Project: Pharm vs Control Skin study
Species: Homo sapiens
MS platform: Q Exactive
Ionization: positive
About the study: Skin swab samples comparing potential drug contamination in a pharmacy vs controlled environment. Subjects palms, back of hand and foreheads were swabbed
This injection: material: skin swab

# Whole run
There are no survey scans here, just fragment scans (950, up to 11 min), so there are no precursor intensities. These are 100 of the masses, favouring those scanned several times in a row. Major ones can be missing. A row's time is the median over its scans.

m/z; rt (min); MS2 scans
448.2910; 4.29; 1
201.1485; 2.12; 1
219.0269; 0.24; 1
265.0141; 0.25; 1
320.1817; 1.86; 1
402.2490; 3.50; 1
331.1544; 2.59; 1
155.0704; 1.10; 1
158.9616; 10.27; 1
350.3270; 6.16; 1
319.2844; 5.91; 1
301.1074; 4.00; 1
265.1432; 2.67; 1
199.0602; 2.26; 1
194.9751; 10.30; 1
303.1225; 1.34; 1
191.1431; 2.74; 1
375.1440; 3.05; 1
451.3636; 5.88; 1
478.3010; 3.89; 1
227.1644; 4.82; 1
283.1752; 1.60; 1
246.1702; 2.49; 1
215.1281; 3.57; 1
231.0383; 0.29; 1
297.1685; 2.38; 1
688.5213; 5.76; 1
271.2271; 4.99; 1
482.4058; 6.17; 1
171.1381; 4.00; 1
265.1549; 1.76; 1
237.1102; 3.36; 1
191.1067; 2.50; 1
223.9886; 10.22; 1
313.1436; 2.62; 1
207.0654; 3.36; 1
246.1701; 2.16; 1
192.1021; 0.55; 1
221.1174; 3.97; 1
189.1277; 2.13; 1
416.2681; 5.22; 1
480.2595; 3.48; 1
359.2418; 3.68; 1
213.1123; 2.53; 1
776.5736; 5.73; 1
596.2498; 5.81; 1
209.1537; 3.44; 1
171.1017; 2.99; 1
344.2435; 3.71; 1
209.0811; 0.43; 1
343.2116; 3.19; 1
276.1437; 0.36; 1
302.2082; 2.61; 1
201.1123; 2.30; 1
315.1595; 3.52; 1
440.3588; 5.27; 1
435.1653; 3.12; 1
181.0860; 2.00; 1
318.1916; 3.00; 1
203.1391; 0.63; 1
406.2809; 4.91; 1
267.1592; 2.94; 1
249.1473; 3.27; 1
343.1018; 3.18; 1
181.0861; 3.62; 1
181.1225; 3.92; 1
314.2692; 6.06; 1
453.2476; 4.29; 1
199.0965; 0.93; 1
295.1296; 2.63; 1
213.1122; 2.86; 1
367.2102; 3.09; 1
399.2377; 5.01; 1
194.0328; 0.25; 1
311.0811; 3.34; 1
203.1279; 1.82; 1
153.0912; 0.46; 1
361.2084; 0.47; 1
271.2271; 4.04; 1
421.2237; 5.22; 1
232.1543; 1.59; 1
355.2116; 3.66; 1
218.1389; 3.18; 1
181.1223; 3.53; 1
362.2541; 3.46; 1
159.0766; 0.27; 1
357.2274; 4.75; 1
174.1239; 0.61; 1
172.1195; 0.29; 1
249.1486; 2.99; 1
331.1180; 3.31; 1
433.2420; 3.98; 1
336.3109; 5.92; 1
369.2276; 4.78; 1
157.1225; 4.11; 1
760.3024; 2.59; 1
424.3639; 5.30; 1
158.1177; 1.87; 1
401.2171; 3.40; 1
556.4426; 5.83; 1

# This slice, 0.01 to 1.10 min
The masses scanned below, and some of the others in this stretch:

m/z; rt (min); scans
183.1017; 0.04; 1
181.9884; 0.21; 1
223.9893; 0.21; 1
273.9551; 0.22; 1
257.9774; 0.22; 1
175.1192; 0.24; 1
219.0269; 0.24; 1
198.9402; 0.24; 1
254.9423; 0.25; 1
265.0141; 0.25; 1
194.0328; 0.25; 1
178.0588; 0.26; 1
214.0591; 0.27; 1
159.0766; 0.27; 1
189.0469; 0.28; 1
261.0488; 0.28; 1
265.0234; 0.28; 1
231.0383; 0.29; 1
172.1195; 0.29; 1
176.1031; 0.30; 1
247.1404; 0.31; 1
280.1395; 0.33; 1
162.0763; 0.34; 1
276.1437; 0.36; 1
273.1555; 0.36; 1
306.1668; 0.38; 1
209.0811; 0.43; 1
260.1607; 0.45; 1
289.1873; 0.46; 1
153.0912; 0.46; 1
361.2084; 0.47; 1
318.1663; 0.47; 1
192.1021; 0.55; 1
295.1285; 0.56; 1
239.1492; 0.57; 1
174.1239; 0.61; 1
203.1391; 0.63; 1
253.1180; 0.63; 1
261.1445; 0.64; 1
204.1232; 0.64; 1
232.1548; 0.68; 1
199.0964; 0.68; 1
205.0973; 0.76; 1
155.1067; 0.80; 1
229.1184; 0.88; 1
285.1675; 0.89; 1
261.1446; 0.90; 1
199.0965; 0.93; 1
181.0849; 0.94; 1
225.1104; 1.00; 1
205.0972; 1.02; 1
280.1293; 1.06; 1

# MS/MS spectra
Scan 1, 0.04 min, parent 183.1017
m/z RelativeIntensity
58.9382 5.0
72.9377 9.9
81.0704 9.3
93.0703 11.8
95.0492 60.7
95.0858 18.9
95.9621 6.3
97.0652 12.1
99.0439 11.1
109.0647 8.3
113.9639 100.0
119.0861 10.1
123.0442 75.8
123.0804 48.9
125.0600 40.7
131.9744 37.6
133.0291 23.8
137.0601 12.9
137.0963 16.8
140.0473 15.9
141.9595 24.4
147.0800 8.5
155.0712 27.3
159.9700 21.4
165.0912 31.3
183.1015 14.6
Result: Ion C10H15O3+, likely [M+H]+ of C10H14O3; structure open.
Assigned peaks: 81.0704 C6H9+; 93.0703 C7H9+ (C3H6O3 lost); 95.0492 C6H7O+ (C4H8O2 lost); 95.0858 C7H11+ (C3H4O3 lost); 97.0652 C6H9O+ (C4H6O2 lost); 99.0439 C5H7O2+ (C5H8O lost); 109.0647 C7H9O+ (C3H6O2 lost); 119.0861 C9H11+ (CH2O2 + H2O lost); 123.0442 C7H7O2+ (C3H8O lost); 125.0600 C7H9O2+ (C3H6O lost); 137.0601 C8H9O2+ (C2H6O lost); 137.0963 C9H13O+ (CH2O2 lost); 140.0473 C7H8O3+•; 147.0800 C10H11O+ (2 H2O lost); 155.0712 C8H11O3+ (C2H4 lost); 165.0912 C10H13O2+ (H2O lost); 183.1015 precursor

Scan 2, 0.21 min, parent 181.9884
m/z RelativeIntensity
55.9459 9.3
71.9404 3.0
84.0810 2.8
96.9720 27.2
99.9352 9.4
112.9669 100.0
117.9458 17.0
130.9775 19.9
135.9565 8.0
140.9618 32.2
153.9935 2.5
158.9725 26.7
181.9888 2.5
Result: Likely inorganic or metal-containing ion.

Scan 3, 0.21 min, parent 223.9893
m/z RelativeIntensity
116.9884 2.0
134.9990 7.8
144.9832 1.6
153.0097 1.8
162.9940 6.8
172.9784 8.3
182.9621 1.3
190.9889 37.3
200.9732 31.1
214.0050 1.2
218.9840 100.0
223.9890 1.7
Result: Likely metal adduct ion.

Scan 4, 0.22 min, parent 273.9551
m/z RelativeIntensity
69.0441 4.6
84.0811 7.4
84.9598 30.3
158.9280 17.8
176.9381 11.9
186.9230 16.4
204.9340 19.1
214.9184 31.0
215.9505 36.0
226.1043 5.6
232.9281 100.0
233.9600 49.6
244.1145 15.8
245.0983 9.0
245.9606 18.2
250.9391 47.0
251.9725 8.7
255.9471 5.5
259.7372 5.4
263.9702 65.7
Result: Likely inorganic or metal-containing ion.

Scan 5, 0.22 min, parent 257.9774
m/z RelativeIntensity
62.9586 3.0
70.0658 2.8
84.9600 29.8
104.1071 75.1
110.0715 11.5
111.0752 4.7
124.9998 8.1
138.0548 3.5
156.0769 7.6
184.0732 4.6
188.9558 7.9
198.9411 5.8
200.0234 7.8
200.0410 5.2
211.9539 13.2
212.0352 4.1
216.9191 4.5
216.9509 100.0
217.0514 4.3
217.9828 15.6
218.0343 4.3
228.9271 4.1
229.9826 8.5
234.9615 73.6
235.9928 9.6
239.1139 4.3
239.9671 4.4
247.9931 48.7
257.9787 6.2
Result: Likely inorganic or metal-containing ion.

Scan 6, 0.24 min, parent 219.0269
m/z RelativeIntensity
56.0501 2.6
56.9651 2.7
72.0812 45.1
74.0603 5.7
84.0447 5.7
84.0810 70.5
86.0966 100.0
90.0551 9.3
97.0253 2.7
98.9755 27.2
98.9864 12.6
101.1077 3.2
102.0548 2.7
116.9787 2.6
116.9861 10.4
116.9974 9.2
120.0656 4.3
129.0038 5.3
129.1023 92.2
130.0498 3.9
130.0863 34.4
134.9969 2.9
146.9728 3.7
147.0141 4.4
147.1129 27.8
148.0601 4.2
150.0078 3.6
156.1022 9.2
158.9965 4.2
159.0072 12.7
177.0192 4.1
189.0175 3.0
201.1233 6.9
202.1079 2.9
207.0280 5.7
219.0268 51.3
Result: Fragments with one fitting formula: 90.0551 C3H8NO2+, 84.0447 C4H6NO+, 74.0603 C3H8NO+.

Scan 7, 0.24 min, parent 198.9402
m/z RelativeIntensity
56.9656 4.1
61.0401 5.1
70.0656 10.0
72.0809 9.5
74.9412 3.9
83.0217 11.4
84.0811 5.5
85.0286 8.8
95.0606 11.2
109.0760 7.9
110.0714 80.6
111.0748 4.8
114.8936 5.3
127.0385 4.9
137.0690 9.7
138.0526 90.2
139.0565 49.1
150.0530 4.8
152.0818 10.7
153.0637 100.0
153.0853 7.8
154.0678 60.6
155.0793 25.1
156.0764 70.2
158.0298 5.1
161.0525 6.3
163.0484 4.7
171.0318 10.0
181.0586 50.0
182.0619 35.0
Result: Likely inorganic or metal-containing ion. A better scan would help confirm this.

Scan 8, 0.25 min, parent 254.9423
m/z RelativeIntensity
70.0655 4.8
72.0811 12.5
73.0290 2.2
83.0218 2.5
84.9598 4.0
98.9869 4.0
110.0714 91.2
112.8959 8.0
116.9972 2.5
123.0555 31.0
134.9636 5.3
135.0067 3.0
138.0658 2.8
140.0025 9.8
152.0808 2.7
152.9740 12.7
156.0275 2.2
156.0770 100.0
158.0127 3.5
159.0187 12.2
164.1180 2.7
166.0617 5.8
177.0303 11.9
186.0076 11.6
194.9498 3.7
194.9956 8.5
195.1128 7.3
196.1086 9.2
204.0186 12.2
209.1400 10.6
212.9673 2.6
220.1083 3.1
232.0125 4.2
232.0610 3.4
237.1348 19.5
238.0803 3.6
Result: No confident match or formula.

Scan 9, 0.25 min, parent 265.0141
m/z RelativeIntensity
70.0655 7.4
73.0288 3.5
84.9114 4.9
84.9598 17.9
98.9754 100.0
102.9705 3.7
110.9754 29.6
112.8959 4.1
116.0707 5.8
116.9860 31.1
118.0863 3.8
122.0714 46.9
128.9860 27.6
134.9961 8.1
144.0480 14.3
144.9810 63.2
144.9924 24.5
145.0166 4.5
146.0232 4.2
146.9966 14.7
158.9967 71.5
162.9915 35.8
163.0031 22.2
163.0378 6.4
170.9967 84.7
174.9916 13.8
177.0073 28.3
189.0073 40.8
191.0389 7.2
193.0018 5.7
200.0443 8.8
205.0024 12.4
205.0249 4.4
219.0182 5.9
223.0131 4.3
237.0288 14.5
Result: Reads as calcium adduct ion (CaC12H10O3Na+).

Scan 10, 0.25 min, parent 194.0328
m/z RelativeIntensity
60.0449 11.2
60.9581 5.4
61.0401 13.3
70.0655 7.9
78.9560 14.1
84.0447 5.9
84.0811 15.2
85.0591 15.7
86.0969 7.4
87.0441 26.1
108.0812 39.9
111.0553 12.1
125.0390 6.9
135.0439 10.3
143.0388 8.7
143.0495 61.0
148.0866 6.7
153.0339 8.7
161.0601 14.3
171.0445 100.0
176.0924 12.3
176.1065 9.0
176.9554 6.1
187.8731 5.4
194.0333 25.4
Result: Ion formula probably C6H9KN3O2+. This ion alone may not settle the call. Some main peaks are unassigned, so the spectrum may be mixed.

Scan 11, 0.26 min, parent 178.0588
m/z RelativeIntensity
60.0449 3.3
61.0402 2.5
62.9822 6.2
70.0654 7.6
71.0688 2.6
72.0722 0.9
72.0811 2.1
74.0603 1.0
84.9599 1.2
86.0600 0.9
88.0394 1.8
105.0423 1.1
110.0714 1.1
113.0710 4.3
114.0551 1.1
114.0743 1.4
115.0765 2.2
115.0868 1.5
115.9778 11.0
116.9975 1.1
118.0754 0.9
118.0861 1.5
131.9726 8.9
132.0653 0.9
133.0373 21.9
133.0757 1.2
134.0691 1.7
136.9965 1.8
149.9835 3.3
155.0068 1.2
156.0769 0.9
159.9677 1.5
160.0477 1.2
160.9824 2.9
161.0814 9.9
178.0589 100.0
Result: Tentatively histidine, NC(Cc1c[nH]cn1)C(=O)O (C6H9N3O2, [M+Na]+).

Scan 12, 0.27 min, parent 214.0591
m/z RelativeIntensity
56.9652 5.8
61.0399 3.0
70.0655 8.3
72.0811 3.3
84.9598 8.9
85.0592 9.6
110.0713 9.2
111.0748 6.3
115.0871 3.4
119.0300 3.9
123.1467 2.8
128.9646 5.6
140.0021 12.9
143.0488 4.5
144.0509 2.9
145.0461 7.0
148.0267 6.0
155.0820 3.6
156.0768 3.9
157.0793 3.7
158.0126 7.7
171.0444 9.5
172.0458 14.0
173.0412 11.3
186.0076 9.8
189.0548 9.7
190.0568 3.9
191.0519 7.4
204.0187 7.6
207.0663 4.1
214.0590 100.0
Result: The ion is C6H13KN3O3+. This ion alone may not settle the call.

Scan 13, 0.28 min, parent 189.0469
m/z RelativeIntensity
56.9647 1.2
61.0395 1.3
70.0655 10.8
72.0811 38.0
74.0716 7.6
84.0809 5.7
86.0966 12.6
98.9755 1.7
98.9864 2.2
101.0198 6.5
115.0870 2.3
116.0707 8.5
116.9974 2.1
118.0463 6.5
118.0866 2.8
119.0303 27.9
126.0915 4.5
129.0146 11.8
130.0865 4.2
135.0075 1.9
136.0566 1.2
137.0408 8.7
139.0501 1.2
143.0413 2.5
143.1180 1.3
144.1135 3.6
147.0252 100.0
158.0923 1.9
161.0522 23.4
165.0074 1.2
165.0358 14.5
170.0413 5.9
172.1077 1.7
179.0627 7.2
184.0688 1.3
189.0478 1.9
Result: Neutral losses: CO to 161.0522. Fragments with one fitting formula: 116.0707 C5H10NO2+.

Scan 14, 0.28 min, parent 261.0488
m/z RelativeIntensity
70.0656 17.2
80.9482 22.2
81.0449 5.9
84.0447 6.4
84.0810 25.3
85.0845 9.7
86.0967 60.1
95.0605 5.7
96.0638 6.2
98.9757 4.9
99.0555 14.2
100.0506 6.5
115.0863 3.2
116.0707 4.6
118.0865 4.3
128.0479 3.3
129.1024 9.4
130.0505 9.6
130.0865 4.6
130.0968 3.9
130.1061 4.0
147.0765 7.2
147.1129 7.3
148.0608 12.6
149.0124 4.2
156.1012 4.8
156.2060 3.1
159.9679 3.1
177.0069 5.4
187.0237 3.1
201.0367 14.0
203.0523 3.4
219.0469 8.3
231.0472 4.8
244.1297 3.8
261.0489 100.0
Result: Fragments with one fitting formula: 148.0608 C5H10NO4+, 147.0765 C5H11N2O3+, 130.0505 C5H8NO3+, 100.0506 C3H6N3O+, 99.0555 C4H7N2O+, 95.0605 C5H7N2+, 84.0447 C4H6NO+, 81.0449 C4H5N2+, 70.0656 C4H8N+. Often a marker: 70.0656 (proline immonium); isomers are possible.

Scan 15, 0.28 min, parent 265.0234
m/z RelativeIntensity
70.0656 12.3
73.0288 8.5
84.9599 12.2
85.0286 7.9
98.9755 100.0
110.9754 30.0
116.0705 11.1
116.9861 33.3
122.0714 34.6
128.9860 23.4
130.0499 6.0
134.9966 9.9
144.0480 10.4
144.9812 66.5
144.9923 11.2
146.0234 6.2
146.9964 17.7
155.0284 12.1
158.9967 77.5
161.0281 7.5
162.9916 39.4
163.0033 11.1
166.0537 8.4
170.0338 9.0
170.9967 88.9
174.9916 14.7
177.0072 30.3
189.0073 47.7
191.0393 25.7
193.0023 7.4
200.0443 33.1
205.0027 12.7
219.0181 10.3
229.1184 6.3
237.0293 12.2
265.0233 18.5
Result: Reads as calcium adduct ion (CaC7H13O8+).

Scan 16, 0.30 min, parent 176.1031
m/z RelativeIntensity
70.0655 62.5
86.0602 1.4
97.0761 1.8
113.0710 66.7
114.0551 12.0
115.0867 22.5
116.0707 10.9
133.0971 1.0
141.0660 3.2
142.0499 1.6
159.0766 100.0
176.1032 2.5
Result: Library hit: Citrulline; C6H13N3O3; [M+H]+; NC(=O)NCCCC(N)C(=O)O. Compound class: Organic acids and derivatives > Carboxylic acids and derivatives.
Assigned peaks: 70.0655 C4H8N+; 86.0602 C4H8NO+ (C2H6N2O2 lost); 97.0761 C5H9N2+ (CH5NO3 lost); 113.0710 C5H9N2O+ (CH5NO2 lost); 114.0551 C5H8NO2+ (CH6N2O lost); 115.0867 C5H11N2O+ (CH3NO2 lost); 116.0707 C5H10NO2+ (CH4N2O lost); 133.0971 C5H13N2O2+ (HNCO lost); 141.0660 C6H9N2O2+ (H2O + NH3 lost); 159.0766 C6H11N2O3+ (NH3 lost); 176.1032 precursor

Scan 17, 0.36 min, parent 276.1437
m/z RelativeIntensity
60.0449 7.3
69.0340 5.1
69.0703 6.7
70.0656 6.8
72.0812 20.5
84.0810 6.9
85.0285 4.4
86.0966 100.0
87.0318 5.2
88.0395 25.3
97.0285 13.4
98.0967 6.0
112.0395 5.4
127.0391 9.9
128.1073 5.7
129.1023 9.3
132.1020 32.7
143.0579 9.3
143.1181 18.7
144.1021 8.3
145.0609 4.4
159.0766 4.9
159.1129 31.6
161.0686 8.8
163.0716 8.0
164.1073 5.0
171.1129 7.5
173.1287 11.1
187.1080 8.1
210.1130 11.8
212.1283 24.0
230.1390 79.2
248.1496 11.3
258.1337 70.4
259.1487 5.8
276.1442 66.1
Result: Ion formula probably C12H22NO6+.
Assigned peaks: 60.0449 C2H6NO+; 69.0340 C4H5O+; 69.0703 C5H9+; 70.0656 C4H8N+; 72.0812 C4H10N+; 84.0810 C5H10N+; 85.0285 C4H5O2+; 86.0966 C5H12N+; 88.0395 C3H6NO2+; 97.0285 C5H5O2+; 98.0967 C6H12N+; 112.0395 C5H6NO2+; 127.0391 C6H7O3+; 128.1073 C7H14NO+; 132.1020 C6H14NO2+; 144.1021 C7H14NO2+; 164.1073 C10H14NO+; 210.1130 C11H16NO3+; 212.1283 C11H18NO3+ (CH2O2 + H2O lost); 230.1390 C11H20NO4+ (CH2O2 lost); 248.1496 C11H22NO5+ (CO lost); 258.1337 C12H20NO5+ (H2O lost); 276.1442 precursor

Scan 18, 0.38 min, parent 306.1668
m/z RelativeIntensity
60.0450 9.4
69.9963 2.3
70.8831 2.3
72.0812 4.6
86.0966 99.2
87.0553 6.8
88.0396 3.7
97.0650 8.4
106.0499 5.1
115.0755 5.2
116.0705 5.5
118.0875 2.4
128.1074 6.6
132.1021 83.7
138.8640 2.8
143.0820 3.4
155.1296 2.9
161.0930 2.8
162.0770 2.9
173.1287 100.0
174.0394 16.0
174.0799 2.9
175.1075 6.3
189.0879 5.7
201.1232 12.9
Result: Ion C12H24N3O6+, likely [M+H]+ of C12H23N3O6; structure open. Likely class: Polypeptides.
Ranked candidates for C12H23N3O6 [M+H]+: Ser-Leu-Ser, CC(C)CC(NC(=O)C(N)CO)C(=O)NC(CO)C(=O)O: 16%; Ser-Ile-Ser, CCC(C)C(NC(=O)C(N)CO)C(=O)NC(CO)C(=O)O: 4%; none of these: 80%
Assigned peaks: 60.0450 C2H6NO+; 72.0812 C4H10N+; 86.0966 C5H12N+; 87.0553 C3H7N2O+; 97.0650 C6H9O+; 106.0499 C3H8NO3+; 115.0755 C6H11O2+; 116.0705 C5H10NO2+; 128.1074 C7H14NO+; 132.1021 C6H14NO2+; 173.1287 C8H17N2O2+; 174.0394 C6H8NO5+; 175.1075 C7H15N2O3+; 189.0879 C7H13N2O4+; 201.1232 C9H17N2O3+

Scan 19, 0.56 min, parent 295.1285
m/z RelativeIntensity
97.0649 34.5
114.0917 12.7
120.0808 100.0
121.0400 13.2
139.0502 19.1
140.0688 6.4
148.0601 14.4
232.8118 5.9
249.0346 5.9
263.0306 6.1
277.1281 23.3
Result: Fragments with one fitting formula: 139.0502 C6H7N2O2+, 120.0808 C8H10N+, 114.0917 C6H12NO+, 97.0649 C6H9O+. Often a marker: 120.0808 (phenylalanine immonium); isomers are possible. Candidate ion formulas, none certain: C14H19N2O5+, score 0.29.

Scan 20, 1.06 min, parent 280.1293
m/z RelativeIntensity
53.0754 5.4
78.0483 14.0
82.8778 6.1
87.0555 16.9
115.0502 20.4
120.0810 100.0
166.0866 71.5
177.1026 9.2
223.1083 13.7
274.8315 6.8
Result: Likely Gly-Gly-Phe, NCC(=O)NCC(=O)NC(Cc1ccccc1)C(=O)O or a close isomer (C13H17N3O4, [M+H]+).
Assigned peaks: 87.0555 C3H7N2O+; 115.0502 C4H7N2O2+; 120.0810 C8H10N+; 166.0866 C9H12NO2+; 177.1026 C10H13N2O+; 223.1083 C11H15N2O3+ (C2H3NO lost)

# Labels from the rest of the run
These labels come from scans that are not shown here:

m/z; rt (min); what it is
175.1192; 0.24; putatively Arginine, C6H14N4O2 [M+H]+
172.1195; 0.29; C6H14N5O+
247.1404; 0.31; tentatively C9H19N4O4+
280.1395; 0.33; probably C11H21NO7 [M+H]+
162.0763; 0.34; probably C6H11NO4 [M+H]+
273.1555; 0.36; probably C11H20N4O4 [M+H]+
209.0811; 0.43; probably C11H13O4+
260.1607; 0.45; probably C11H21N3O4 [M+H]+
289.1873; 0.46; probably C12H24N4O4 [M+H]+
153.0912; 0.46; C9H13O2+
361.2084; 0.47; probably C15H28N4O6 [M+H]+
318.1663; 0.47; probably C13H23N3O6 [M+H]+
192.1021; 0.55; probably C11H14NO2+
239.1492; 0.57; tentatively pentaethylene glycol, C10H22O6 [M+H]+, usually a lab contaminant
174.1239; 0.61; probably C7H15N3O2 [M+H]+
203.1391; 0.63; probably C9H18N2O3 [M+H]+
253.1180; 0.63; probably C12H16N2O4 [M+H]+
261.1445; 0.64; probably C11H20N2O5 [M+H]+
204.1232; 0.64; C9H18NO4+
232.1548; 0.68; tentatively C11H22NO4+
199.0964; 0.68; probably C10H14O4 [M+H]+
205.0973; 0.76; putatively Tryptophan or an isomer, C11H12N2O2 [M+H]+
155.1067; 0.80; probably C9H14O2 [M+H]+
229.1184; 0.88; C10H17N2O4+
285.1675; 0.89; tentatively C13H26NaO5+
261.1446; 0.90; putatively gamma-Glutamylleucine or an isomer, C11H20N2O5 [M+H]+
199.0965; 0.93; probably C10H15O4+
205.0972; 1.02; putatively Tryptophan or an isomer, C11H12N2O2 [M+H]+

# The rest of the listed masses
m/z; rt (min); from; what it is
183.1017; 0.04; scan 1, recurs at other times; probably C10H14O3 [M+H]+ (perhaps background, or a peak's tail)
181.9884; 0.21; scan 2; probably an inorganic or metal-containing ion
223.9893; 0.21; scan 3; probably a metal adduct ion
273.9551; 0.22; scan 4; probably an inorganic or metal-containing ion
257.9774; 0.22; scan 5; probably an inorganic or metal-containing ion
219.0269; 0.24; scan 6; unlabelled
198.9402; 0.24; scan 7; probably an inorganic or metal-containing ion
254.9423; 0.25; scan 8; unlabelled
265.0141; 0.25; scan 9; probably a calcium adduct ion
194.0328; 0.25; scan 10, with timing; probably [M+K]+ of the molecule that gives 178.0588 (tentatively histidine)
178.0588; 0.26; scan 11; tentatively histidine, C6H9N3O2 [M+Na]+
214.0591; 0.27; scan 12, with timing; probably [M+K]+ of the molecule that gives 176.1031 (putatively Citrulline)
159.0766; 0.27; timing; probably [M+H-NH3]+ of the molecule that gives 176.1031 (putatively Citrulline)
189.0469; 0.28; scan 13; unlabelled
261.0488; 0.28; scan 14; unlabelled
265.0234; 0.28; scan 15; probably a calcium adduct ion
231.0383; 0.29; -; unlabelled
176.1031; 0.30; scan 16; putatively Citrulline, C6H13N3O3 [M+H]+
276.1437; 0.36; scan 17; tentatively C12H22NO6+
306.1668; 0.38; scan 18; probably C12H23N3O6 [M+H]+
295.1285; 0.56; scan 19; unlabelled
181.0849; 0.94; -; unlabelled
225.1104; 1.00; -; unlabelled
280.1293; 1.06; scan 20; likely Gly-Gly-Phe or an isomer, C13H17N3O4 [M+H]+

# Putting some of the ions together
- At 0.26 min, 2 masses probably come from one molecule, tentatively histidine (C6H9N3O2): 178.0588 [M+Na]+ and 194.0328 [M+K]+.
- At 0.30 min, 3 masses probably come from one molecule, putatively Citrulline (C6H13N3O3): 176.1031 [M+H]+, 214.0591 [M+K]+ and 159.0766 [M+H-NH3]+.